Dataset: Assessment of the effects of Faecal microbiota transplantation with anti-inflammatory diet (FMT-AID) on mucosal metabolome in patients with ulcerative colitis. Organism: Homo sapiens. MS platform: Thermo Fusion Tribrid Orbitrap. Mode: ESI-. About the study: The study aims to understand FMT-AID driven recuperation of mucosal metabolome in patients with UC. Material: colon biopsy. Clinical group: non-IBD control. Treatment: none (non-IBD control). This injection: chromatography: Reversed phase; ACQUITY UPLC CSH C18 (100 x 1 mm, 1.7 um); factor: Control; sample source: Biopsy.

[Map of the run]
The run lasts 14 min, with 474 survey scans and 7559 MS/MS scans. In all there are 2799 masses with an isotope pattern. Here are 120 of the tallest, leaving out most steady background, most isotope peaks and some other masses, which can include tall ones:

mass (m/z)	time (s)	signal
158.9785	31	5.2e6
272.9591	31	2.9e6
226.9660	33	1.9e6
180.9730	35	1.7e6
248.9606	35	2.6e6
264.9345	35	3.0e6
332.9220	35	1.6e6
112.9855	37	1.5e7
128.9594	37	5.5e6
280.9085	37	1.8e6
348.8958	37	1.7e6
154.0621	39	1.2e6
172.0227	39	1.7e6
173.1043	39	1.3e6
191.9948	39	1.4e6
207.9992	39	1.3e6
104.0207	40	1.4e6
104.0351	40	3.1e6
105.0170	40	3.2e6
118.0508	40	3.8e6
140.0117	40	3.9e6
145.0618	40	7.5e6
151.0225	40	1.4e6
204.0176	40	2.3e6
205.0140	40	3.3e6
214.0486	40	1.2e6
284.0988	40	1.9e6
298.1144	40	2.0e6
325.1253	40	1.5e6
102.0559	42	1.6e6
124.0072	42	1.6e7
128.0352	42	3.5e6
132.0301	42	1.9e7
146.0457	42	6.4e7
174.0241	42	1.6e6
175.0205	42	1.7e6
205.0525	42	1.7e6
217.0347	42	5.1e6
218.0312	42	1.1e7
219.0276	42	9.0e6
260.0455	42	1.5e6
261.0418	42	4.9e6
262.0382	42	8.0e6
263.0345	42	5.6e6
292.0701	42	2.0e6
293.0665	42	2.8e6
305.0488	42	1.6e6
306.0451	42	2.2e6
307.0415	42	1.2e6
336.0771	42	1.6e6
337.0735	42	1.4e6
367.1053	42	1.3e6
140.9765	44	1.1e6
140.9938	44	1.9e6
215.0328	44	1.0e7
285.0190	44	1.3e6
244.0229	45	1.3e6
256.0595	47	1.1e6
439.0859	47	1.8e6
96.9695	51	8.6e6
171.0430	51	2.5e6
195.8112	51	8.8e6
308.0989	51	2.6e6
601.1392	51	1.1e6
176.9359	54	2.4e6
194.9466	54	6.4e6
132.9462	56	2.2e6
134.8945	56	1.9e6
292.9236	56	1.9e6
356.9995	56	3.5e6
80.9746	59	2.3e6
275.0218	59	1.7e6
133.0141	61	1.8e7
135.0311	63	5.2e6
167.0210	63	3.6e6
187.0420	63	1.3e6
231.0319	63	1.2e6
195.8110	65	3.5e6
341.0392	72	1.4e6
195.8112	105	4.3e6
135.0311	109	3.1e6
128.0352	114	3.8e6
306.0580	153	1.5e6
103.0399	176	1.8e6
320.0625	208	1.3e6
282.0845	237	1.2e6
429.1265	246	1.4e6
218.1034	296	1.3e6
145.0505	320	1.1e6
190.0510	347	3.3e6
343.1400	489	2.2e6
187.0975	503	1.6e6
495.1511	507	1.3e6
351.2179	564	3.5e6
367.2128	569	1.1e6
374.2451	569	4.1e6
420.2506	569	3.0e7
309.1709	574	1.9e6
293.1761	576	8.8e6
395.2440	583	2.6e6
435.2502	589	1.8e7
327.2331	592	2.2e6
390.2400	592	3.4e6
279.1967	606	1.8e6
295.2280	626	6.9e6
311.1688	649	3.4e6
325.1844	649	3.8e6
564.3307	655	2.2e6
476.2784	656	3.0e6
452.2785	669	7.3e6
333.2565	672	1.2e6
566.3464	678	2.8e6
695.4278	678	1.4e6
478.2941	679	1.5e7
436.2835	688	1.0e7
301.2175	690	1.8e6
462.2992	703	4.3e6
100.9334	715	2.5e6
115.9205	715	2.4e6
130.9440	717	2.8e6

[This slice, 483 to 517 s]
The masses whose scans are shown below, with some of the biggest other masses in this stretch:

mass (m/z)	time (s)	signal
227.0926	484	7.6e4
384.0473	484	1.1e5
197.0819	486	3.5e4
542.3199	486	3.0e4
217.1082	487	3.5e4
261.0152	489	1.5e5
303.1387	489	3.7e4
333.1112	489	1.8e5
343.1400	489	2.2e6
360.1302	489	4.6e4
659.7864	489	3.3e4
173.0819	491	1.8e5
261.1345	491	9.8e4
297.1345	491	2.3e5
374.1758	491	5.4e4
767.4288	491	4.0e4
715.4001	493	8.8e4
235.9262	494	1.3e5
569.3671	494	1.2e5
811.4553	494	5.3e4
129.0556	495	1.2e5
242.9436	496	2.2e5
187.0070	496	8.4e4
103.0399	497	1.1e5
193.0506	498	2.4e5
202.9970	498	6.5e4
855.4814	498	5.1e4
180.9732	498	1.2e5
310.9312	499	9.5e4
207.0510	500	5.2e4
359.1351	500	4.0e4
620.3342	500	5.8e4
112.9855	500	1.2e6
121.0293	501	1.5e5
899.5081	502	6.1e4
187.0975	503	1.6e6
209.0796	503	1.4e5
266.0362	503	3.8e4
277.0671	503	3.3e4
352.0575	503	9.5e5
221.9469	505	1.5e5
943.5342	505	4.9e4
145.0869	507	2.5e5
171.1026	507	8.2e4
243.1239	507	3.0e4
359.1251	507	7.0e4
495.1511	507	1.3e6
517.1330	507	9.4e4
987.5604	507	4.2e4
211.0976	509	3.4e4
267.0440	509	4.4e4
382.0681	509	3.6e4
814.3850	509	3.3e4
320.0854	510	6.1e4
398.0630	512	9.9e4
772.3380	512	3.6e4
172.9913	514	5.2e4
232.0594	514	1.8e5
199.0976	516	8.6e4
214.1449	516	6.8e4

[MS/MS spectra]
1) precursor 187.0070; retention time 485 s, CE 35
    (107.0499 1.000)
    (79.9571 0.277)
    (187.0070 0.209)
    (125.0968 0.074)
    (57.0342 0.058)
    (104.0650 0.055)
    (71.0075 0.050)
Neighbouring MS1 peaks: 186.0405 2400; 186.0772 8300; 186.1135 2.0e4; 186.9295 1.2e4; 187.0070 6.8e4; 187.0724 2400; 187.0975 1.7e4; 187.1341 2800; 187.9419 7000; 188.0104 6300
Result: [M-H]- of C7H8O4S, probably p-Cresol sulfate, Cc1ccc(OS(=O)(=O)O)cc1. (p = 0.72). Likely class: Organic sulfuric acids and derivatives.
Candidates for C7H8O4S [M-H]-, with the chance of each:
  p-Cresol sulfate, Cc1ccc(OS(=O)(=O)O)cc1, p=72%
  o-cresol sulfate, Cc1ccccc1OS(=O)(=O)O, p=5%
  none of these, p=23%
Annotated peaks:
  57.0342: C3H5O-
  107.0499: C7H7O-
  187.0070: C7H7O4S- (precursor)

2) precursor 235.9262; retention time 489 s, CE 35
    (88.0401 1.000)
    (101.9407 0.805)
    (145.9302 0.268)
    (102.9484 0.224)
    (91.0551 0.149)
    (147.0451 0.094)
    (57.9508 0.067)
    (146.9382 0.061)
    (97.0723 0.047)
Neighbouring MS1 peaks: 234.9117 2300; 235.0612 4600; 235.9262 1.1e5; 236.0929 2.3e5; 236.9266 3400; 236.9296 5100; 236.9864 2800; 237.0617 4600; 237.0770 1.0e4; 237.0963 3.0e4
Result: Reads as inorganic or metal-containing ion. (p = 0.80) The spectrum may be mixed.

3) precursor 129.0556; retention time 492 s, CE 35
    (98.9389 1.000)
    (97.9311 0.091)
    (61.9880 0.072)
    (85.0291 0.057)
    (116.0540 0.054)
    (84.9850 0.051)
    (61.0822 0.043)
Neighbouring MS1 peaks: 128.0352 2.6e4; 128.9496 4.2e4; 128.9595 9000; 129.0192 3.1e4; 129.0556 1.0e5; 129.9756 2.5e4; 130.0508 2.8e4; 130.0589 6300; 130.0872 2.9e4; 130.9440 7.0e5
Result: Best ion formula, uncertain: C6H9O3-. Another ion of the same compound would help confirm this. Much of the strong signal is not assigned to this ion.

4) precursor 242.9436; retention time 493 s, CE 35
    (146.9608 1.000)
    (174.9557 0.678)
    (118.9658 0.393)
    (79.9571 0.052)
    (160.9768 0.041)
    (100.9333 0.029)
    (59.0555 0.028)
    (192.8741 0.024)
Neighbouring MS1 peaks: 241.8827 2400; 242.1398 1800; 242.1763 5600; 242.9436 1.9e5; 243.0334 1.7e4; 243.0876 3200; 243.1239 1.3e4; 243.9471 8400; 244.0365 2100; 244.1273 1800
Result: Reads as inorganic or metal-containing ion. This scan alone may not settle the call. (p = 0.78)

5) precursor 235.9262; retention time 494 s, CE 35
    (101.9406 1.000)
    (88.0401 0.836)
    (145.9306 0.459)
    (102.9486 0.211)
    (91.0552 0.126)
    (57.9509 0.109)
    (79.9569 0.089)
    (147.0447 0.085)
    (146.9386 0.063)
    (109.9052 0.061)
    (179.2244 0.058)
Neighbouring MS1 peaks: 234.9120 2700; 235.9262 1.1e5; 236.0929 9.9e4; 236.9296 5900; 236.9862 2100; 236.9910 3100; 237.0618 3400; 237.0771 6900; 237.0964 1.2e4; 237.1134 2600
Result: Reads as inorganic or metal-containing ion. (p = 0.80)

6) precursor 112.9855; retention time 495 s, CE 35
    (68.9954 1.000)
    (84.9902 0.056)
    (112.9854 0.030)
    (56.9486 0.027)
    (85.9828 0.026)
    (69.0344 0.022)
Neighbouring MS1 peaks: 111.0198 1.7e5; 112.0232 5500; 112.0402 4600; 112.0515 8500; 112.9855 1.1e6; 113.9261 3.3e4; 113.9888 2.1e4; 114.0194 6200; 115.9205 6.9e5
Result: [M-H]- of C2HF3O2, probably Trifluoroacetic acid, O=C(O)C(F)(F)F. (p = 0.81). Likely class: Carboxylic acids and derivatives.
Candidates for C2HF3O2 [M-H]-, with the chance of each:
  Trifluoroacetic acid, O=C(O)C(F)(F)F, p=81%
  none of these, p=19%
Annotated peaks:
  68.9954: CF3-
  84.9902: CF3O-
  112.9854: C2F3O2- (precursor)

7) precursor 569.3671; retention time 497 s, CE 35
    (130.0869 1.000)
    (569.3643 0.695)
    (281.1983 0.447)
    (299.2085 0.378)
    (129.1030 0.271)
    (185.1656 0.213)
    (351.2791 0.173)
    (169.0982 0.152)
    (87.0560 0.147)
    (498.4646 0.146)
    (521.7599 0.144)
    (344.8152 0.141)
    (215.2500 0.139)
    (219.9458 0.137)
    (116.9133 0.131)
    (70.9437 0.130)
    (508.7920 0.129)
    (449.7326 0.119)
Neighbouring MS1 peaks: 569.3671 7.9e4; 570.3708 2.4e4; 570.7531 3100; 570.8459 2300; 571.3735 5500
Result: C27H49N6O7-; most likely C27H50N6O7 as [M-H]-. No structure assigned. This scan alone may not settle the call. (p = 0.92).
Annotated peaks:
  87.0560: C3H7N2O-
  129.1030: C6H13N2O-
  130.0869: C6H12NO2-
  169.0982: C8H13N2O2-
  185.1656: C10H21N2O-
  281.1983: C14H25N4O2-
  299.2085: C14H27N4O3-
  351.2791: C24H35N2-
  569.3643: C27H49N6O7- (precursor)

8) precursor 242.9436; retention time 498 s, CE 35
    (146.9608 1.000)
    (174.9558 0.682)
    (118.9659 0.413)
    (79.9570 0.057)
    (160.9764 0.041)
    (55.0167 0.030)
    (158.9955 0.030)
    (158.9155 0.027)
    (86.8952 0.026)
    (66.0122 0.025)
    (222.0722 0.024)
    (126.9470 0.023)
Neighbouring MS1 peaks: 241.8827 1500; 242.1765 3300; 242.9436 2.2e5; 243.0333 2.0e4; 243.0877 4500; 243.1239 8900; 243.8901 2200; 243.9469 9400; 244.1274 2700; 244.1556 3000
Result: Reads as inorganic or metal-containing ion. This scan alone may not settle the call. (p = 0.78)

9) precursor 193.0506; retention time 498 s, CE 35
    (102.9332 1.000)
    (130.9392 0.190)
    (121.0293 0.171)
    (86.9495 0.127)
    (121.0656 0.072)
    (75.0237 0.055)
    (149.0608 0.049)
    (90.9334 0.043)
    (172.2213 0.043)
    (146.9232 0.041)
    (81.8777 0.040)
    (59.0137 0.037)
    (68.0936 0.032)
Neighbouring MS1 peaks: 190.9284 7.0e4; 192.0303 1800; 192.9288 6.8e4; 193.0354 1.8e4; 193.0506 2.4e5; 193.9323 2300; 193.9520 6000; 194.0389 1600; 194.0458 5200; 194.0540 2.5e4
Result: Best ion formula, uncertain: C10H9O4-. Much of the strong signal is not assigned to this ion.

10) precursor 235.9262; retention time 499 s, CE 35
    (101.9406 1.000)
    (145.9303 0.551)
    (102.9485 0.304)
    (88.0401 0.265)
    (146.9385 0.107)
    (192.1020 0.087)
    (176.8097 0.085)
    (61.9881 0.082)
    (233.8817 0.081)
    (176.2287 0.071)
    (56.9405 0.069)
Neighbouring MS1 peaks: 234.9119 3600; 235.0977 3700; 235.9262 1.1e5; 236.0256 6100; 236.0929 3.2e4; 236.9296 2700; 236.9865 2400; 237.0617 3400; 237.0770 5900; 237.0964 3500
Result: Reads as inorganic or metal-containing ion. (p = 0.80)

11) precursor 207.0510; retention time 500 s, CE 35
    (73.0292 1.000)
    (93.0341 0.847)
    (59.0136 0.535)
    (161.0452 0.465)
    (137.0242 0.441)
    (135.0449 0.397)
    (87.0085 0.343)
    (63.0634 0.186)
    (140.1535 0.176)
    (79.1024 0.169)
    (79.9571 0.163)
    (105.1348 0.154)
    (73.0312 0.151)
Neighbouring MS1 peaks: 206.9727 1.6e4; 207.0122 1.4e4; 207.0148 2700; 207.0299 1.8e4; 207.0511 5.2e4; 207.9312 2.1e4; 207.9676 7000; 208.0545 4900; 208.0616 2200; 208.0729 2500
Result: Best ion formula, uncertain: C7H11O7-. (p = 0.85) The spectrum may be mixed.
Annotated peaks:
  59.0136: C2H3O2-
  73.0292: C3H5O2-
  87.0085: C3H3O3-
  93.0341: C6H5O-
  161.0452: C6H9O5-

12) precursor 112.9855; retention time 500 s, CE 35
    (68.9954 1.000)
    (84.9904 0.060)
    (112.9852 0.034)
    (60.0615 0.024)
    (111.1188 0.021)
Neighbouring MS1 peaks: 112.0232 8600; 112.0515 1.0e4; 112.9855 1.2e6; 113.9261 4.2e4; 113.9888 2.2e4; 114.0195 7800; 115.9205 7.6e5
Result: [M-H]- of C2HF3O2; a weak lead is Trifluoroacetic acid, O=C(O)C(F)(F)F or something close to it. (p = 0.51). Likely class: Carboxylic acids and derivatives.
Candidates for C2HF3O2 [M-H]-, with the chance of each:
  Trifluoroacetic acid, O=C(O)C(F)(F)F, p=48%
  none of these, p=52%
Annotated peaks:
  68.9954: CF3-
  84.9904: CF3O-
  112.9852: C2F3O2- (precursor)

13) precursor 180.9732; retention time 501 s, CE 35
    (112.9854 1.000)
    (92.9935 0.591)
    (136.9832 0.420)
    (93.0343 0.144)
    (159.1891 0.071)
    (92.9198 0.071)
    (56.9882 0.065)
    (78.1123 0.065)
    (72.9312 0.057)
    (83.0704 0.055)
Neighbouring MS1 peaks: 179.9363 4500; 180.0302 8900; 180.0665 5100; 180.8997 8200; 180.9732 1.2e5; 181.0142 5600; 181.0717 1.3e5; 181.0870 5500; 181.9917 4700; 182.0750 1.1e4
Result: Tentatively Trifluoroacetic acid, O=C(O)C(F)(F)F (C2HF3O2, [M-H+HCOONa]-). Another ion of the same compound would help confirm this. (p = 0.67) The spectrum may be mixed.
Annotated peaks:
  112.9854: C2F3O2-
  136.9832: C2HF3NaO2-

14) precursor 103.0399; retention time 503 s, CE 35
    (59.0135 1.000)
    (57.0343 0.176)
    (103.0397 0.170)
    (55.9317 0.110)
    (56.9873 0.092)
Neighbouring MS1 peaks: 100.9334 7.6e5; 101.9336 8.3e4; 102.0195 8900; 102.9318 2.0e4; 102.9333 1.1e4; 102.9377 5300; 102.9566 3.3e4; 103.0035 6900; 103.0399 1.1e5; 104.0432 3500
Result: The ion is C4H7O3-. (p = 0.98).
Annotated peaks:
  57.0343: C3H5O-
  59.0135: C2H3O2-
  103.0397: C4H7O3- (precursor)

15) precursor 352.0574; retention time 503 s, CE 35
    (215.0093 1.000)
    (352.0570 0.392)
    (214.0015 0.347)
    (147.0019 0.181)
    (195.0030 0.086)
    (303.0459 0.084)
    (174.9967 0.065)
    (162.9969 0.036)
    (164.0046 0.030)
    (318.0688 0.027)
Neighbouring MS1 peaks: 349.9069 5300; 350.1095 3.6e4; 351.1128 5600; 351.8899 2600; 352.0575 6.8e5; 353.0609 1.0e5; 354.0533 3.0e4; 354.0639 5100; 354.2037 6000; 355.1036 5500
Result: [M-H]- of 4'-O-Demethyl pantoprazole sulfide (C15H13F2N3O3S); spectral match. COc1c(CSc2nc3ccc(OC(F)F)cc3[nH]2)[nH]ccc1=O.
Annotated peaks:
  195.0030: C8H4FN2OS-
  214.0015: C8H4F2N2OS-•
  215.0093: C8H5F2N2OS-
  352.0570: C15H12F2N3O3S- (precursor)

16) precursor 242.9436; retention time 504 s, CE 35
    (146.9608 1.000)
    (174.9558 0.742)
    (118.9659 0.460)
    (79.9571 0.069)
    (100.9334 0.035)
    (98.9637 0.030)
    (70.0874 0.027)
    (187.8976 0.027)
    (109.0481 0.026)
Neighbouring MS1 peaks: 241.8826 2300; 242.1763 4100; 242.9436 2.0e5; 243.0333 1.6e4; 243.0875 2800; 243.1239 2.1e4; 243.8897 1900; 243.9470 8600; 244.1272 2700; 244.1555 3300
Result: Reads as inorganic or metal-containing ion. This scan alone may not settle the call. (p = 0.78)

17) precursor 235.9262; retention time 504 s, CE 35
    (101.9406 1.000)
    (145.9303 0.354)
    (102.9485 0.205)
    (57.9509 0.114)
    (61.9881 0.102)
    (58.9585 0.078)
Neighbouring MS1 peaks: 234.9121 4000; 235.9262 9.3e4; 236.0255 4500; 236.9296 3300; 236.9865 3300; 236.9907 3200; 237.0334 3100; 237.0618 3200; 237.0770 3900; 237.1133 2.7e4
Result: Reads as inorganic or metal-containing ion. (p = 0.80)

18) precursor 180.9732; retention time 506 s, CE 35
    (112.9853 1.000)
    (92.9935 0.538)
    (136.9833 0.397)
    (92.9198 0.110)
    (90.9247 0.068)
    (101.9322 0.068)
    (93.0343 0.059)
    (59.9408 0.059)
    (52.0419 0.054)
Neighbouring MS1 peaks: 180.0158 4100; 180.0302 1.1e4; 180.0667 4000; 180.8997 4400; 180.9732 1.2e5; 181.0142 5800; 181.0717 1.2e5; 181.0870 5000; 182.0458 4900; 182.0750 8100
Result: Reads as inorganic or metal-containing ion. (p = 0.80) The spectrum may be mixed.

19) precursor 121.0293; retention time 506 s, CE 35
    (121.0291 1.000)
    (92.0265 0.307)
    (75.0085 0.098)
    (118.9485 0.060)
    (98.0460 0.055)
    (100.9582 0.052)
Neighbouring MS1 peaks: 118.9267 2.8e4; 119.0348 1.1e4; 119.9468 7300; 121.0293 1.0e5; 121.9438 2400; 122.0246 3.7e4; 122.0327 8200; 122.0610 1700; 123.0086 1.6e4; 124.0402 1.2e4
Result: Best ion formula, uncertain: C7H5O2-. (p = 0.51).
Candidates for C7H6O2 [M-H]-, with the chance of each:
  4-hydroxybenzaldehyde, O=Cc1ccc(O)cc1, p=34%
  none of these, p=66%
Annotated peaks:
  92.0265: C6H4O-•
  121.0291: C7H5O2- (precursor)

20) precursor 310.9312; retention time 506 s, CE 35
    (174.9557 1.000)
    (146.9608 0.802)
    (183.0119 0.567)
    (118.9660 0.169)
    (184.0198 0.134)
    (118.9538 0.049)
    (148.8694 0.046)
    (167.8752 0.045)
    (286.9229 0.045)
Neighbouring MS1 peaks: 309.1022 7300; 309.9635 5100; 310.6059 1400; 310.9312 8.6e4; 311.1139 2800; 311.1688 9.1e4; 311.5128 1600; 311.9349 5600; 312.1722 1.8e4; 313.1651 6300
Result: Reads as inorganic or metal-containing ion. (p = 0.80) The spectrum may be mixed.

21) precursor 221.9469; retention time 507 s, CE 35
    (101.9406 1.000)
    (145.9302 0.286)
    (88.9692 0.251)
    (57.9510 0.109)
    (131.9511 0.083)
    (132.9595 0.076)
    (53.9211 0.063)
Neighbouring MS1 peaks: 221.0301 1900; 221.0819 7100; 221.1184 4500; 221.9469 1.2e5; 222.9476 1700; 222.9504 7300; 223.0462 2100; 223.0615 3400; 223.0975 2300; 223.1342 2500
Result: Reads as inorganic or metal-containing ion. (p = 0.80)

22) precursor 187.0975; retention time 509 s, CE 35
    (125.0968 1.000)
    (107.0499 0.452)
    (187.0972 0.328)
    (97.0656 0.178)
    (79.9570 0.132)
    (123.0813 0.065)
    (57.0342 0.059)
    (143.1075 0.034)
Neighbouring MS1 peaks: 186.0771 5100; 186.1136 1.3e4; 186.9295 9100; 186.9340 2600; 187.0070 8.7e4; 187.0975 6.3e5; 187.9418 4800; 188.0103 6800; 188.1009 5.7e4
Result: Formula C9H16O4, ion [M-H]-. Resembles Azelaic acid (O=C(O)CCCCCCCC(=O)O) but not peak for peak; possibly an isomer. Class: Lipids and lipid-like molecules > Fatty Acyls.
Annotated peaks:
  57.0342: C3H5O-
  97.0656: C6H9O-
  123.0813: C8H11O-
  125.0968: C8H13O-
  143.1075: C8H15O2-
  187.0972: C9H15O4- (precursor)

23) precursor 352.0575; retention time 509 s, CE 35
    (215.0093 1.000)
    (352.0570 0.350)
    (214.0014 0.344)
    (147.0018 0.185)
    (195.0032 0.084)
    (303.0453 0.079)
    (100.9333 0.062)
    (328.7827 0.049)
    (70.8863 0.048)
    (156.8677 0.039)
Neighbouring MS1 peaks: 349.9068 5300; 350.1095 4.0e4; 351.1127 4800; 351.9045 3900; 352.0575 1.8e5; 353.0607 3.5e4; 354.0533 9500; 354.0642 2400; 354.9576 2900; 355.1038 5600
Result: 4'-O-Demethyl pantoprazole sulfide, C15H13F2N3O3S, [M-H]-, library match (level 2). SMILES O(c1ccc2nc(SCc3[nH]ccc(=O)c3OC)[nH]c2c1)C(F)F Stereochemistry is not determined.
Annotated peaks:
  214.0014: C8H4F2N2OS-•
  215.0093: C8H5F2N2OS-
  352.0570: C15H12F2N3O3S- (precursor)

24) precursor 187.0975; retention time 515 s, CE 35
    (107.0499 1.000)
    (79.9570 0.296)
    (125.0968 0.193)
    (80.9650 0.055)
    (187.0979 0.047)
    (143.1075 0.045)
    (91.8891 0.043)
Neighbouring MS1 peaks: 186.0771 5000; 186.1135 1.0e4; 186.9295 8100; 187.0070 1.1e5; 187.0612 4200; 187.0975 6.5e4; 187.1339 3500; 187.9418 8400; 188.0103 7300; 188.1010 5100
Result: C9H15O4-; most likely C9H16O4 as [M-H]-. No structure assigned. (p = 0.96). Likely class: Fatty Acyls.
Candidates for C9H16O4 [M-H]-, with the chance of each:
  3,4-dimethylheptanedioic acid, CC(CCC(=O)O)C(C)CC(=O)O, p=9%
  Azelaic acid, O=C(O)CCCCCCCC(=O)O, p=5%
  none of these, p=86%
Annotated peaks:
  107.0499: C7H7O-
  125.0968: C8H13O-
  143.1075: C8H15O2-
  187.0979: C9H15O4- (precursor)

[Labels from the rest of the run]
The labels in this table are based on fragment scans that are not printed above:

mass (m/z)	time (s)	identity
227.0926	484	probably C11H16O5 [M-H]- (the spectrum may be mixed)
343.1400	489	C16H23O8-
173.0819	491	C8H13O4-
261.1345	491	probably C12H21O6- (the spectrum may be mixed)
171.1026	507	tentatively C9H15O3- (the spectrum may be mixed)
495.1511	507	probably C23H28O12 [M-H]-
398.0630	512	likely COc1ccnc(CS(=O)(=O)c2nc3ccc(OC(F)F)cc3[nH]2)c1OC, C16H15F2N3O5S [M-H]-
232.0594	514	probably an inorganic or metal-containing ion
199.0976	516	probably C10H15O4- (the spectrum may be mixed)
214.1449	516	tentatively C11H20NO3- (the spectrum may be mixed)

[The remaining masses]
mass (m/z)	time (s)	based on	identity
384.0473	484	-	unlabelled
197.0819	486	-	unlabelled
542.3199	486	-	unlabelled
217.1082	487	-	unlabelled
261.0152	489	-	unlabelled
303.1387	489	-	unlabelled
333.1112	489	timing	probably [M+Cl]- of the molecule that gives 343.1400 (C15H22O6)
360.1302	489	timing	probably [M+NO3]- of the molecule that gives 343.1400 (C15H22O6)
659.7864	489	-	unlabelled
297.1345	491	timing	probably [M-H]- of the molecule that gives 343.1400 (C15H22O6)
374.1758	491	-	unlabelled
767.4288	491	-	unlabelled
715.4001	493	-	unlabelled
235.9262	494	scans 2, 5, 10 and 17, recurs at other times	probably an inorganic or metal-containing ion (perhaps background, or a peak's tail)
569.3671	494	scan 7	probably C27H50N6O7 [M-H]-
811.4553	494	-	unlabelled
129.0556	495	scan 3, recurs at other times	tentatively C6H9O3- (the spectrum may be mixed) (perhaps background, or a peak's tail)
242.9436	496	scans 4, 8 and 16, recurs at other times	probably an inorganic or metal-containing ion (perhaps background, or a peak's tail)
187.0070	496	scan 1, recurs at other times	likely p-Cresol sulfate, C7H8O4S [M-H]- (perhaps background, or a peak's tail)
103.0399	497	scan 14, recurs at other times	C4H7O3- (perhaps background, or a peak's tail)
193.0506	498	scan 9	tentatively C10H9O4- (the spectrum may be mixed)
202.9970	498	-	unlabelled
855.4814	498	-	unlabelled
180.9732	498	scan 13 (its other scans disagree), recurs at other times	tentatively Trifluoroacetic acid, C2HF3O2 [M-H+HCOONa]- (the spectrum may be mixed), usually a lab contaminant (perhaps background, or a peak's tail)
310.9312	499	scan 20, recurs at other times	probably an inorganic or metal-containing ion (perhaps background, or a peak's tail)
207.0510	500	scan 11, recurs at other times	tentatively C7H11O7- (the spectrum may be mixed) (perhaps background, or a peak's tail)
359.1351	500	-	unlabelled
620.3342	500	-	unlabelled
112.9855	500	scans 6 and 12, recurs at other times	likely Trifluoroacetic acid, C2HF3O2 [M-H]-, usually a lab contaminant (perhaps background, or a peak's tail)
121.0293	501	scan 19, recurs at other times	tentatively C7H5O2- (perhaps background, or a peak's tail)
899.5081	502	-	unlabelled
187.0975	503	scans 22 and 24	tentatively Azelaic acid or an isomer, C9H16O4 [M-H]-
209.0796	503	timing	probably [M+Na-2H]- of the molecule that gives 187.0975 (tentatively Azelaic acid or an isomer)
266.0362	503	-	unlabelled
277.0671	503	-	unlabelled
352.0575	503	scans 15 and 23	putatively 4'-O-Demethyl pantoprazole sulfide, C15H13F2N3O3S [M-H]-
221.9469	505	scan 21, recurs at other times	probably an inorganic or metal-containing ion (perhaps background, or a peak's tail)
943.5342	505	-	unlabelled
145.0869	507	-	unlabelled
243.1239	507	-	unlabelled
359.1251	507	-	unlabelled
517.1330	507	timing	probably [M+Na-2H]- of the molecule that gives 495.1511 (C23H28O12)
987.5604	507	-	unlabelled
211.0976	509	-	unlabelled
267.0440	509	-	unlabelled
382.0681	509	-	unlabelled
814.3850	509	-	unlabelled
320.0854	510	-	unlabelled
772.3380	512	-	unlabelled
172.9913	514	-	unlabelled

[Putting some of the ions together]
- At 489 s, 4 masses probably come from one molecule, C15H22O6: 343.1400 [M+HCOO]-, 297.1345 [M-H]-, 333.1112 [M+Cl]- and 360.1302 [M+NO3]-.
- At 503 s, 2 masses probably come from one molecule, tentatively Azelaic acid or an isomer (C9H16O4): 187.0975 [M-H]- and 209.0796 [M+Na-2H]-.
- At 507 s, 2 masses probably come from one molecule, C23H28O12: 495.1511 [M-H]- and 517.1330 [M+Na-2H]-.